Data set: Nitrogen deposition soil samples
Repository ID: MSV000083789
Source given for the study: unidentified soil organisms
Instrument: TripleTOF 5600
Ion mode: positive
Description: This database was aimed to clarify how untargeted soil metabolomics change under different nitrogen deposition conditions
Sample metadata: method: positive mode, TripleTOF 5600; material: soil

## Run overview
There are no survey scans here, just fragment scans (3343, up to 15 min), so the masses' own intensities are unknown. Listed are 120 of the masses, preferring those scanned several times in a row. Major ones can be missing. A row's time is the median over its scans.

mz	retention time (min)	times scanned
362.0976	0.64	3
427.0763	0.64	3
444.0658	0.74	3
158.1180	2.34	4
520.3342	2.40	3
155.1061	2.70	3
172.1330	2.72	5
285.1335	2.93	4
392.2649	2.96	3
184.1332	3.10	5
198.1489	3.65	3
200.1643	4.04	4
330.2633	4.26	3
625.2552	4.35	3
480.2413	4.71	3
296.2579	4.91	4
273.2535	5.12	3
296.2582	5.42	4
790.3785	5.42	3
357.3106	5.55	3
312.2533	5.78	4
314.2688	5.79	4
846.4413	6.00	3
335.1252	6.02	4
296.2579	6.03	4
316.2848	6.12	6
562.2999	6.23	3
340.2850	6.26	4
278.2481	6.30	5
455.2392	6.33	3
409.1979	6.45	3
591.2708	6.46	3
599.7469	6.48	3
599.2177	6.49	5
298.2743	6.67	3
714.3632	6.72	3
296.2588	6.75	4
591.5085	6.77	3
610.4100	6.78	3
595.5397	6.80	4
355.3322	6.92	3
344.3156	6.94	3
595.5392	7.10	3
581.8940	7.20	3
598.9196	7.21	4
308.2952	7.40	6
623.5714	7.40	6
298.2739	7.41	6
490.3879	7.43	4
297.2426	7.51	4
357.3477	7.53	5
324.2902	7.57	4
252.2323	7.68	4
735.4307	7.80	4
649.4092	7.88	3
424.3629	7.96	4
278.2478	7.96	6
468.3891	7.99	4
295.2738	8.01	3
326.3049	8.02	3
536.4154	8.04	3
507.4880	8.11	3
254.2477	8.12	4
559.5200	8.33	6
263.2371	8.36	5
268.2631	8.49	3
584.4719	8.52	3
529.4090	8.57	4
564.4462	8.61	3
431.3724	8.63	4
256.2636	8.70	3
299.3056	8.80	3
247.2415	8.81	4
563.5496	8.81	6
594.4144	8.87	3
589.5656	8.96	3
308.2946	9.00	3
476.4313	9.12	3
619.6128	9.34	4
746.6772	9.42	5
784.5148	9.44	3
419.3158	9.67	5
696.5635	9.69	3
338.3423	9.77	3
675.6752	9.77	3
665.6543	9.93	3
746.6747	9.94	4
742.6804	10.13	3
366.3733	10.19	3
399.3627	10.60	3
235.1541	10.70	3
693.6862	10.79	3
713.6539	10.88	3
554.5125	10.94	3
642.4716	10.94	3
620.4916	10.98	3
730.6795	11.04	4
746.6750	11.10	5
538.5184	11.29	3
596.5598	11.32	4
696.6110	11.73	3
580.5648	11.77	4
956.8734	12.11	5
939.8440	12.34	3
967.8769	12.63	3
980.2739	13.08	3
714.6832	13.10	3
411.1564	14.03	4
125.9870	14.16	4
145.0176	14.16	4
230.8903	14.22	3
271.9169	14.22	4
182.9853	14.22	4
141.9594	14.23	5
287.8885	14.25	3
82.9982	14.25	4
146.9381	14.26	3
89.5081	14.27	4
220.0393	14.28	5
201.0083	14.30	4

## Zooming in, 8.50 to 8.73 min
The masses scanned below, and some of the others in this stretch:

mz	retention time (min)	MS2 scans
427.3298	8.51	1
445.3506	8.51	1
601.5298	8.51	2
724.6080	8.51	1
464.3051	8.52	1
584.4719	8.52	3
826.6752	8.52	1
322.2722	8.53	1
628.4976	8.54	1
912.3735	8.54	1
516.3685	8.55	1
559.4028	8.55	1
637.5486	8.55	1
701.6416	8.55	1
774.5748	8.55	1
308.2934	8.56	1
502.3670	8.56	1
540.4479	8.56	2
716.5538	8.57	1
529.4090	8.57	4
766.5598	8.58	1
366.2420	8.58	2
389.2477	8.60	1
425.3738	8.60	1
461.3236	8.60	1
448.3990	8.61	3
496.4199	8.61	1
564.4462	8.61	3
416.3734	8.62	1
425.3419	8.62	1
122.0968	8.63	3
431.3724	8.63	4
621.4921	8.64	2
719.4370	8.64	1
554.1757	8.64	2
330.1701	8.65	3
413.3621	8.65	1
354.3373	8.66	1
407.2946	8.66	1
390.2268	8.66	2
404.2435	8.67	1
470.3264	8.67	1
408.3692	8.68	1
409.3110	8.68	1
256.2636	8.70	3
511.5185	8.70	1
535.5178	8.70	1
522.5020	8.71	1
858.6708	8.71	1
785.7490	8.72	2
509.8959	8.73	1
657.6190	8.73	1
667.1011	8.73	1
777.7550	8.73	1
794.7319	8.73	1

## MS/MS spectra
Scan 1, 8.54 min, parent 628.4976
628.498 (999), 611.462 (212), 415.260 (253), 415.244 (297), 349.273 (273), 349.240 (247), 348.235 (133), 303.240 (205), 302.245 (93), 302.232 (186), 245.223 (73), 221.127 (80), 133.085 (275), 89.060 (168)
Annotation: Best ion formula, uncertain: C32H70NO10+. A better scan would help confirm this.

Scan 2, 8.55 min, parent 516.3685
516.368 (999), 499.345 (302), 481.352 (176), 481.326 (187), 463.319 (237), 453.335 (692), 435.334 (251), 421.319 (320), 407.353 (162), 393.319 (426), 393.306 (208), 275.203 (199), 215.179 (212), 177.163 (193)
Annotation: Best ion formula, uncertain: C31H50NO5+. Estimated probability 0.84.
Annotated peaks: 516.368 precursor; 499.345 C31H47O5+; 463.319 C31H43O3+; 453.335 C30H45O3+; 435.334 C26H45NO4+•; 421.319 C25H43NO4+•; 407.353 C26H47O3+; 275.203 C18H27O2+; 215.179 C16H23+; 177.163 C13H21+

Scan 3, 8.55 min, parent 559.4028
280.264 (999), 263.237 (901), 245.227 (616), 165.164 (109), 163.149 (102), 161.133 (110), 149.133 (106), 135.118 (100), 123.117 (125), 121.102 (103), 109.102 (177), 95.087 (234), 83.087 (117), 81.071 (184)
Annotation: By mass alone: 165.164 C12H21+, 163.149 C12H19+, 161.133 C12H17+, 149.133 C11H17+, 135.118 C10H15+, 123.117 C9H15+, 121.102 C9H13+, 109.102 C8H13+, 95.087 C7H11+, 83.087 C6H11+.

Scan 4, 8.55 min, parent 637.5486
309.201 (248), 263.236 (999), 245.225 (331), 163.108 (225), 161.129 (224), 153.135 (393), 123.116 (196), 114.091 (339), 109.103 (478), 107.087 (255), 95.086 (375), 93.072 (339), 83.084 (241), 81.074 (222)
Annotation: By mass alone: 95.086 C7H11+.

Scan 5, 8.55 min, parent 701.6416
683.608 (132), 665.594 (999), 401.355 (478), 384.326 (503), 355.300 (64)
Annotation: Tentative formulas, best first: C41H85N2O6+ 0.26.

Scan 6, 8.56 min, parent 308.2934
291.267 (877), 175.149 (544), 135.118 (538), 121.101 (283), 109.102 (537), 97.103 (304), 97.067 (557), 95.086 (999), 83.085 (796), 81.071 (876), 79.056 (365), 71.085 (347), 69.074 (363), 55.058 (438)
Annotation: Best ion formula, uncertain: C20H38NO+. This spectrum alone may not be enough to confirm it. Estimated probability 0.71.
Annotated peaks: 291.267 C20H35O+; 135.118 C10H15+; 121.101 C9H13+; 95.086 C7H11+; 83.085 C6H11+; 81.071 C6H9+; 71.085 C5H11+

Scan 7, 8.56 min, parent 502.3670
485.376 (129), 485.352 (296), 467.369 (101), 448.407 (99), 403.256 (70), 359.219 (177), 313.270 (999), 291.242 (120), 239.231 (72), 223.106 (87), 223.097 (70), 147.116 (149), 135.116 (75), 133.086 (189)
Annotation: By mass alone: 147.116 C11H15+.

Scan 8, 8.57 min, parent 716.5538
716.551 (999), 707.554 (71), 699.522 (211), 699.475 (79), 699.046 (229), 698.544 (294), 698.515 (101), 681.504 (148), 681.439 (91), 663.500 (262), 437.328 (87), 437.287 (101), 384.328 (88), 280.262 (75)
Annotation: Best ion formula, uncertain: C36H78NO12+. This spectrum alone may not be enough to confirm it.

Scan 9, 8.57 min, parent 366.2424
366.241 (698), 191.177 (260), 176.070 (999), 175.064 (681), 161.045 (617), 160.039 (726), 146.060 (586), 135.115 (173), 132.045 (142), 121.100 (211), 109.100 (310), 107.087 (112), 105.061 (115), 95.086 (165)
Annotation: C24H32NO2+; most likely C24H31NO2 as [M+H]+. No structure assigned. Estimated probability 0.85.
Annotated peaks: 366.241 precursor; 176.070 C10H10NO2+; 175.064 C10H9NO2+•; 160.039 C9H6NO2+; 146.060 C9H8NO+; 132.045 C8H6NO+; 109.100 C8H13+; 107.087 C8H11+; 95.086 C7H11+

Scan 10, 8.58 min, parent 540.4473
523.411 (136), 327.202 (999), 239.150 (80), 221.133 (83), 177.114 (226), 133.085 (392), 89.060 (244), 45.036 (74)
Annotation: Composition C28H62NO8+; not identified further. Estimated probability 0.98.
Annotated peaks: 327.202 C14H31O8+; 239.150 C10H23O6+

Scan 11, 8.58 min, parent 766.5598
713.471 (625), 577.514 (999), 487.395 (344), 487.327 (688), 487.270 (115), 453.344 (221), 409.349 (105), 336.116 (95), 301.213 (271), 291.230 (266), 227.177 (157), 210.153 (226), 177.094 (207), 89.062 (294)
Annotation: Level 3: PG 34:1 | C40H77O10P | [M+NH4]+.
Annotated peaks: 487.395 C28H56O4P+; 487.270 C21H44O10P+; 409.349 C29H45O+

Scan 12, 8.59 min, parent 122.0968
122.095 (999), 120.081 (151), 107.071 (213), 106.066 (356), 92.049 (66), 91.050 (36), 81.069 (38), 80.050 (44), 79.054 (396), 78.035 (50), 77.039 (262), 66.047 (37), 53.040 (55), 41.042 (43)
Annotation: C8H12N+; most likely C8H11N as [M+H]+. No structure assigned. Estimated probability 0.99. Class: Pyridines and derivatives.
Annotated peaks: 106.066 C7H8N+; 92.049 C6H6N+; 80.050 C5H6N+; 79.054 C6H7+; 78.035 C5H4N+; 77.039 C6H5+
Structure candidates for C8H11N [M+H]+, most likely first: 2,4,6-Trimethylpyridine, Cc1cc(C)nc(C)c1 (0.28); 2,3,6-trimethylpyridine, Cc1ccc(C)c(C)n1 (0.06); 2,3,5-Trimethylpyridine, Cc1cnc(C)c(C)c1 (0.04); none of these (0.62)

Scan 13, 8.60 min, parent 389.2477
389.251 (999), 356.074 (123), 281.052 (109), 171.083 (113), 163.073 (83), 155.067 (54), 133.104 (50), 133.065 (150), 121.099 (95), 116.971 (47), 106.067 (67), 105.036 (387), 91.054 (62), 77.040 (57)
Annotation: By mass alone: 91.054 C7H7+, 77.040 C6H5+. Often a marker: 91.054 (benzyl or tropylium); isomers are possible.

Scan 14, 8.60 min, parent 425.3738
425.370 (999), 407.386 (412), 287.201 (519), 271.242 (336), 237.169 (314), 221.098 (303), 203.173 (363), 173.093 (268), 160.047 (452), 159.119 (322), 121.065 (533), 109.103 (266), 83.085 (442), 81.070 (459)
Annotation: By mass alone: 83.085 C6H11+, 81.070 C6H9+.

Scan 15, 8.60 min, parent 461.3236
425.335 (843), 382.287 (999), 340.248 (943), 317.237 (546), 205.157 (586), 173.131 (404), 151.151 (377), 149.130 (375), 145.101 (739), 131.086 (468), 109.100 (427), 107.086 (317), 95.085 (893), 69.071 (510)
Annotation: By mass alone: 145.101 C11H13+, 131.086 C10H11+, 107.086 C8H11+, 95.085 C7H11+.

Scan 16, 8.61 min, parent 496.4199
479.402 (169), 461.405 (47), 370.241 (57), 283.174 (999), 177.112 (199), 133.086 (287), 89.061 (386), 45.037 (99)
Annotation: C26H58NO7+; most likely C26H54O7 as [M+NH4]+. No structure assigned. Estimated probability 0.89.
Annotated peaks: 283.174 C12H27O7+

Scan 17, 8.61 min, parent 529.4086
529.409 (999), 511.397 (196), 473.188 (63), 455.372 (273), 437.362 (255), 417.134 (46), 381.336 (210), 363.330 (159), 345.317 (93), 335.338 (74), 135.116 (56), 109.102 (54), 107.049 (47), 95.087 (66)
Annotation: Best ion formula, uncertain: C30H57O7+. Estimated probability 0.71.
Annotated peaks: 529.409 precursor; 511.397 C30H55O6+; 455.372 C27H51O5+; 437.362 C27H49O4+; 381.336 C24H45O3+; 135.116 C10H15+; 109.102 C8H13+; 107.049 C7H7O+; 95.087 C7H11+

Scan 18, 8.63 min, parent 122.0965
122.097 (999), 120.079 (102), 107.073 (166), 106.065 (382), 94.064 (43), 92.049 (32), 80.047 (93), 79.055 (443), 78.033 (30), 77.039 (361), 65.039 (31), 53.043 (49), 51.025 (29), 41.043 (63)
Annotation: C8H12N+; most likely C8H11N as [M+H]+. No structure assigned. Estimated probability 0.97.
Annotated peaks: 122.097 precursor; 107.073 C7H9N+•; 106.065 C7H8N+; 92.049 C6H6N+; 79.055 C6H7+; 77.039 C6H5+; 65.039 C5H5+
Structure candidates for C8H11N [M+H]+, most likely first: 2,4,6-Trimethylpyridine, Cc1cc(C)nc(C)c1 (0.28); 2,3,6-trimethylpyridine, Cc1ccc(C)c(C)n1 (0.06); 2,3,5-Trimethylpyridine, Cc1cnc(C)c(C)c1 (0.04); none of these (0.62)

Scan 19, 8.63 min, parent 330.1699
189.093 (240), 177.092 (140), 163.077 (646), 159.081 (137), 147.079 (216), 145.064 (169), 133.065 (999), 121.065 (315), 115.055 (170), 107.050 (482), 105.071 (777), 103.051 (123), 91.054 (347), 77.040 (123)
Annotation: Tentative: 2,2`-{Methylenebis[(4,1-phenylene)oxymethylene]}bis(oxirane) (C19H20O4, [M+NH4]+), c1cc(Cc2ccc(OCC3CO3)cc2)ccc1OCC1CO1, or a close isomer.
Annotated peaks: 163.077 C10H11O2+; 159.081 C11H11O+; 145.064 C10H9O+; 133.065 C9H9O+; 121.065 C8H9O+; 115.055 C9H7+; 107.050 C7H7O+; 91.054 C7H7+; 77.040 C6H5+

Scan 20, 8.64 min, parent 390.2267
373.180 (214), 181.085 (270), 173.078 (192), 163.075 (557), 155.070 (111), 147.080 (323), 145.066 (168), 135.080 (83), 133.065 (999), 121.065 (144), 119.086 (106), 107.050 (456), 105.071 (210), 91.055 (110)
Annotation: Composition C22H32NO5+; not identified further. Estimated probability 0.99.
Annotated peaks: 181.085 C10H13O3+; 163.075 C10H11O2+; 155.070 C8H11O3+; 147.080 C10H11O+; 135.080 C9H11O+; 133.065 C9H9O+; 121.065 C8H9O+; 119.086 C9H11+; 107.050 C7H7O+; 105.071 C8H9+; 91.055 C7H7+

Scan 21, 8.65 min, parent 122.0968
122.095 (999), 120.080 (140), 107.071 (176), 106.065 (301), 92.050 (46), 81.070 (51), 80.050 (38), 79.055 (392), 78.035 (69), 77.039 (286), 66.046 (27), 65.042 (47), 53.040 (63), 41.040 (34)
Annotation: C8H12N+; most likely C8H11N as [M+H]+. No structure assigned. Estimated probability 1.00.
Annotated peaks: 122.095 precursor; 106.065 C7H8N+; 92.050 C6H6N+; 81.070 C6H9+; 80.050 C5H6N+; 79.055 C6H7+; 78.035 C5H4N+; 77.039 C6H5+
Structure candidates for C8H11N [M+H]+, most likely first: 2,4,6-Trimethylpyridine, Cc1cc(C)nc(C)c1 (0.28); 2,3,6-trimethylpyridine, Cc1ccc(C)c(C)n1 (0.06); 2,3,5-Trimethylpyridine, Cc1cnc(C)c(C)c1 (0.04); none of these (0.62)

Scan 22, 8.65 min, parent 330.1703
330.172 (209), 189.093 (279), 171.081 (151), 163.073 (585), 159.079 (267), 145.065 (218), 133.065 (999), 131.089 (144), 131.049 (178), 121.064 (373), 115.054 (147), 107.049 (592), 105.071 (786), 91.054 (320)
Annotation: Tentative: 2,2`-{Methylenebis[(4,1-phenylene)oxymethylene]}bis(oxirane) (C19H20O4, [M+NH4]+), c1cc(OCC2CO2)ccc1Cc1ccc(OCC2CO2)cc1, or a close isomer.
Annotated peaks: 330.172 precursor; 171.081 C12H11O+; 145.065 C10H9O+; 133.065 C9H9O+; 115.054 C9H7+; 107.049 C7H7O+; 91.054 C7H7+

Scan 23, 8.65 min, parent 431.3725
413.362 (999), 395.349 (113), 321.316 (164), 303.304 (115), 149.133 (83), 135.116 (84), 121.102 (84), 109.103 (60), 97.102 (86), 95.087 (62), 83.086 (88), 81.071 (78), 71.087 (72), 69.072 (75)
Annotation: C25H51O5+; most likely C25H50O5 as [M+H]+. No structure assigned. Estimated probability 1.00. Class: Fatty Acyls.
Annotated peaks: 413.362 C25H49O4+; 321.316 C22H41O+; 303.304 C22H39+; 149.133 C11H17+; 135.116 C10H15+; 121.102 C9H13+; 95.087 C7H11+; 83.086 C6H11+

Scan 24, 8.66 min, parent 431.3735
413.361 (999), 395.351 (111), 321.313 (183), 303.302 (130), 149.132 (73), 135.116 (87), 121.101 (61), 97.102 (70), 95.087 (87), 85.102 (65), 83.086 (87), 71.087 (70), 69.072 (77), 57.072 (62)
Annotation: C25H51O5+; most likely C25H50O5 as [M+H]+. No structure assigned. Estimated probability 1.00. Class: Fatty Acyls.
Annotated peaks: 413.361 C25H49O4+; 395.351 C25H47O3+; 149.132 C11H17+; 135.116 C10H15+; 121.101 C9H13+; 97.102 C7H13+; 95.087 C7H11+; 85.102 C6H13+; 83.086 C6H11+

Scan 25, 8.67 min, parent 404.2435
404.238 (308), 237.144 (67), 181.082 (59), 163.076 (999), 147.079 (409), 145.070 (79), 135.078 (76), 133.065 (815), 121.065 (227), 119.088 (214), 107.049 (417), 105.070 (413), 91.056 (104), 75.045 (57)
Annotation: Composition C23H34NO5+; not identified further. Estimated probability 0.98.
Annotated peaks: 163.076 C10H11O2+; 133.065 C9H9O+; 121.065 C8H9O+; 107.049 C7H7O+; 105.070 C8H9+; 75.045 C3H7O2+

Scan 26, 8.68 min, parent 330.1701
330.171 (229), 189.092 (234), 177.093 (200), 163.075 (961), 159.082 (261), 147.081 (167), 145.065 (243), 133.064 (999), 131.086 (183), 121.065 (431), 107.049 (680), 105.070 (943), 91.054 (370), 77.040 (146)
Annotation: Tentative: 2,2`-{Methylenebis[(4,1-phenylene)oxymethylene]}bis(oxirane) (C19H20O4, [M+NH4]+), c1cc(OCC2CO2)ccc1Cc1ccc(OCC2CO2)cc1, or a close isomer.
Annotated peaks: 330.171 precursor; 189.092 C12H13O2+; 163.075 C10H11O2+; 159.082 C11H11O+; 147.081 C10H11O+; 145.065 C10H9O+; 133.064 C9H9O+; 121.065 C8H9O+; 107.049 C7H7O+; 91.054 C7H7+

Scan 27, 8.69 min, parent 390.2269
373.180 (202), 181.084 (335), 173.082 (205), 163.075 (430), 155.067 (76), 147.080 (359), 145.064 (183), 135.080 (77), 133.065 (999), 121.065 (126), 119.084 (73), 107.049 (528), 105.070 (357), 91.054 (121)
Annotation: Composition C22H32NO5+; not identified further. Estimated probability 0.99.
Annotated peaks: 173.082 C8H13O4+; 163.075 C10H11O2+; 147.080 C10H11O+; 135.080 C9H11O+; 133.065 C9H9O+; 121.065 C8H9O+; 107.049 C7H7O+; 105.070 C8H9+; 91.054 C7H7+

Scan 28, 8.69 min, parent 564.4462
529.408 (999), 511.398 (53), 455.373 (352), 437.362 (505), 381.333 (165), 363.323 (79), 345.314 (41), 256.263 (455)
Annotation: Composition C30H62NO8+; not identified further. Estimated probability 1.00.
Annotated peaks: 529.408 C30H57O7+; 511.398 C30H55O6+; 455.373 C27H51O5+; 437.362 C27H49O4+; 256.263 C16H34NO+

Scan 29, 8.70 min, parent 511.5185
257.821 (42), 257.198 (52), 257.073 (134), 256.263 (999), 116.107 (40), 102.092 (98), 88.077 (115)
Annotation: Composition C32H67N2O2+; not identified further. Estimated probability 1.00.
Annotated peaks: 256.263 C16H34NO+; 116.107 C6H14NO+; 102.092 C5H12NO+; 88.077 C4H10NO+

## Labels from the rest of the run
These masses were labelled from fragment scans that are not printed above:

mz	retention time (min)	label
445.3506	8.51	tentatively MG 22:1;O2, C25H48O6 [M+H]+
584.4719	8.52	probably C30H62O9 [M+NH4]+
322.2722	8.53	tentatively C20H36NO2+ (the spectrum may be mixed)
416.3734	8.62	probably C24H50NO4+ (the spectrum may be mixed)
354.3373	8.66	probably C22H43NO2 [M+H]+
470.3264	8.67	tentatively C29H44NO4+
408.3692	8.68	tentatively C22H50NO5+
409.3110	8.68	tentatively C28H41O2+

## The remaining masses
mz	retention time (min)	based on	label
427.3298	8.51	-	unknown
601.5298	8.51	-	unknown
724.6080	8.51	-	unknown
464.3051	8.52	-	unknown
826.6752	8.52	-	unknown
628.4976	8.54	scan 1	tentatively C32H70NO10+
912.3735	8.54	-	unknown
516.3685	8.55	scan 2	tentatively C31H50NO5+
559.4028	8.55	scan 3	unknown
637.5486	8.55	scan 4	unknown
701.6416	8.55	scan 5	unknown
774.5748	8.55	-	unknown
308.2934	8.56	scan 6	tentatively C20H38NO+
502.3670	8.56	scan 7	unknown
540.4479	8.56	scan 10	C28H62NO8+
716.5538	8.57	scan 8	tentatively C36H78NO12+
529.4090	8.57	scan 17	tentatively C30H57O7+
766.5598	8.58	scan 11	PG 34:1 or its isomer BMP, C40H77O10P [M+NH4]+
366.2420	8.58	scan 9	probably C24H31NO2 [M+H]+
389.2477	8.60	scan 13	unknown
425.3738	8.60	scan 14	unknown
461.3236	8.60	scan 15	unknown
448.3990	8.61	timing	probably [M+NH4]+ of the molecule that gives 431.3724 (C25H50O5)
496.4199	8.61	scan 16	probably C26H54O7 [M+NH4]+
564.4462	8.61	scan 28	C30H62NO8+
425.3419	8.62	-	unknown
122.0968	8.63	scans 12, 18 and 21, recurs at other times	probably C8H11N [M+H]+ (perhaps background, or a peak's tail)
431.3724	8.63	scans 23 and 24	probably C25H50O5 [M+H]+
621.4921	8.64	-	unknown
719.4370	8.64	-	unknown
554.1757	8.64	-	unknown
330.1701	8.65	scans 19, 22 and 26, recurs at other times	tentatively 2,2`-{Methylenebis[(4,1-phenylene)oxymethylene]}bis(oxirane) or an isomer, C19H20O4 [M+NH4]+, usually a lab contaminant (perhaps background, or a peak's tail)
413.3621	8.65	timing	probably [M+H-H2O]+ of the molecule that gives 431.3724 (C25H50O5)
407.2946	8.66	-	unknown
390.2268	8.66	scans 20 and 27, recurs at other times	C22H32NO5+ (perhaps background, or a peak's tail)
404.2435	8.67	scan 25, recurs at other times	C23H34NO5+ (perhaps background, or a peak's tail)
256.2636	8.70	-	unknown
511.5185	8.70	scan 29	C32H67N2O2+
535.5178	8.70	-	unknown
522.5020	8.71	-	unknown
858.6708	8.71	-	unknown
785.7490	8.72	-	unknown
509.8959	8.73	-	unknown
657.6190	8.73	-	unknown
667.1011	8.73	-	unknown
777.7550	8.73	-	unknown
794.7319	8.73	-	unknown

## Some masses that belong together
- At 8.63 min, 3 masses probably come from one molecule, C25H50O5: 431.3724 [M+H]+, 448.3990 [M+NH4]+ and 413.3621 [M+H-H2O]+.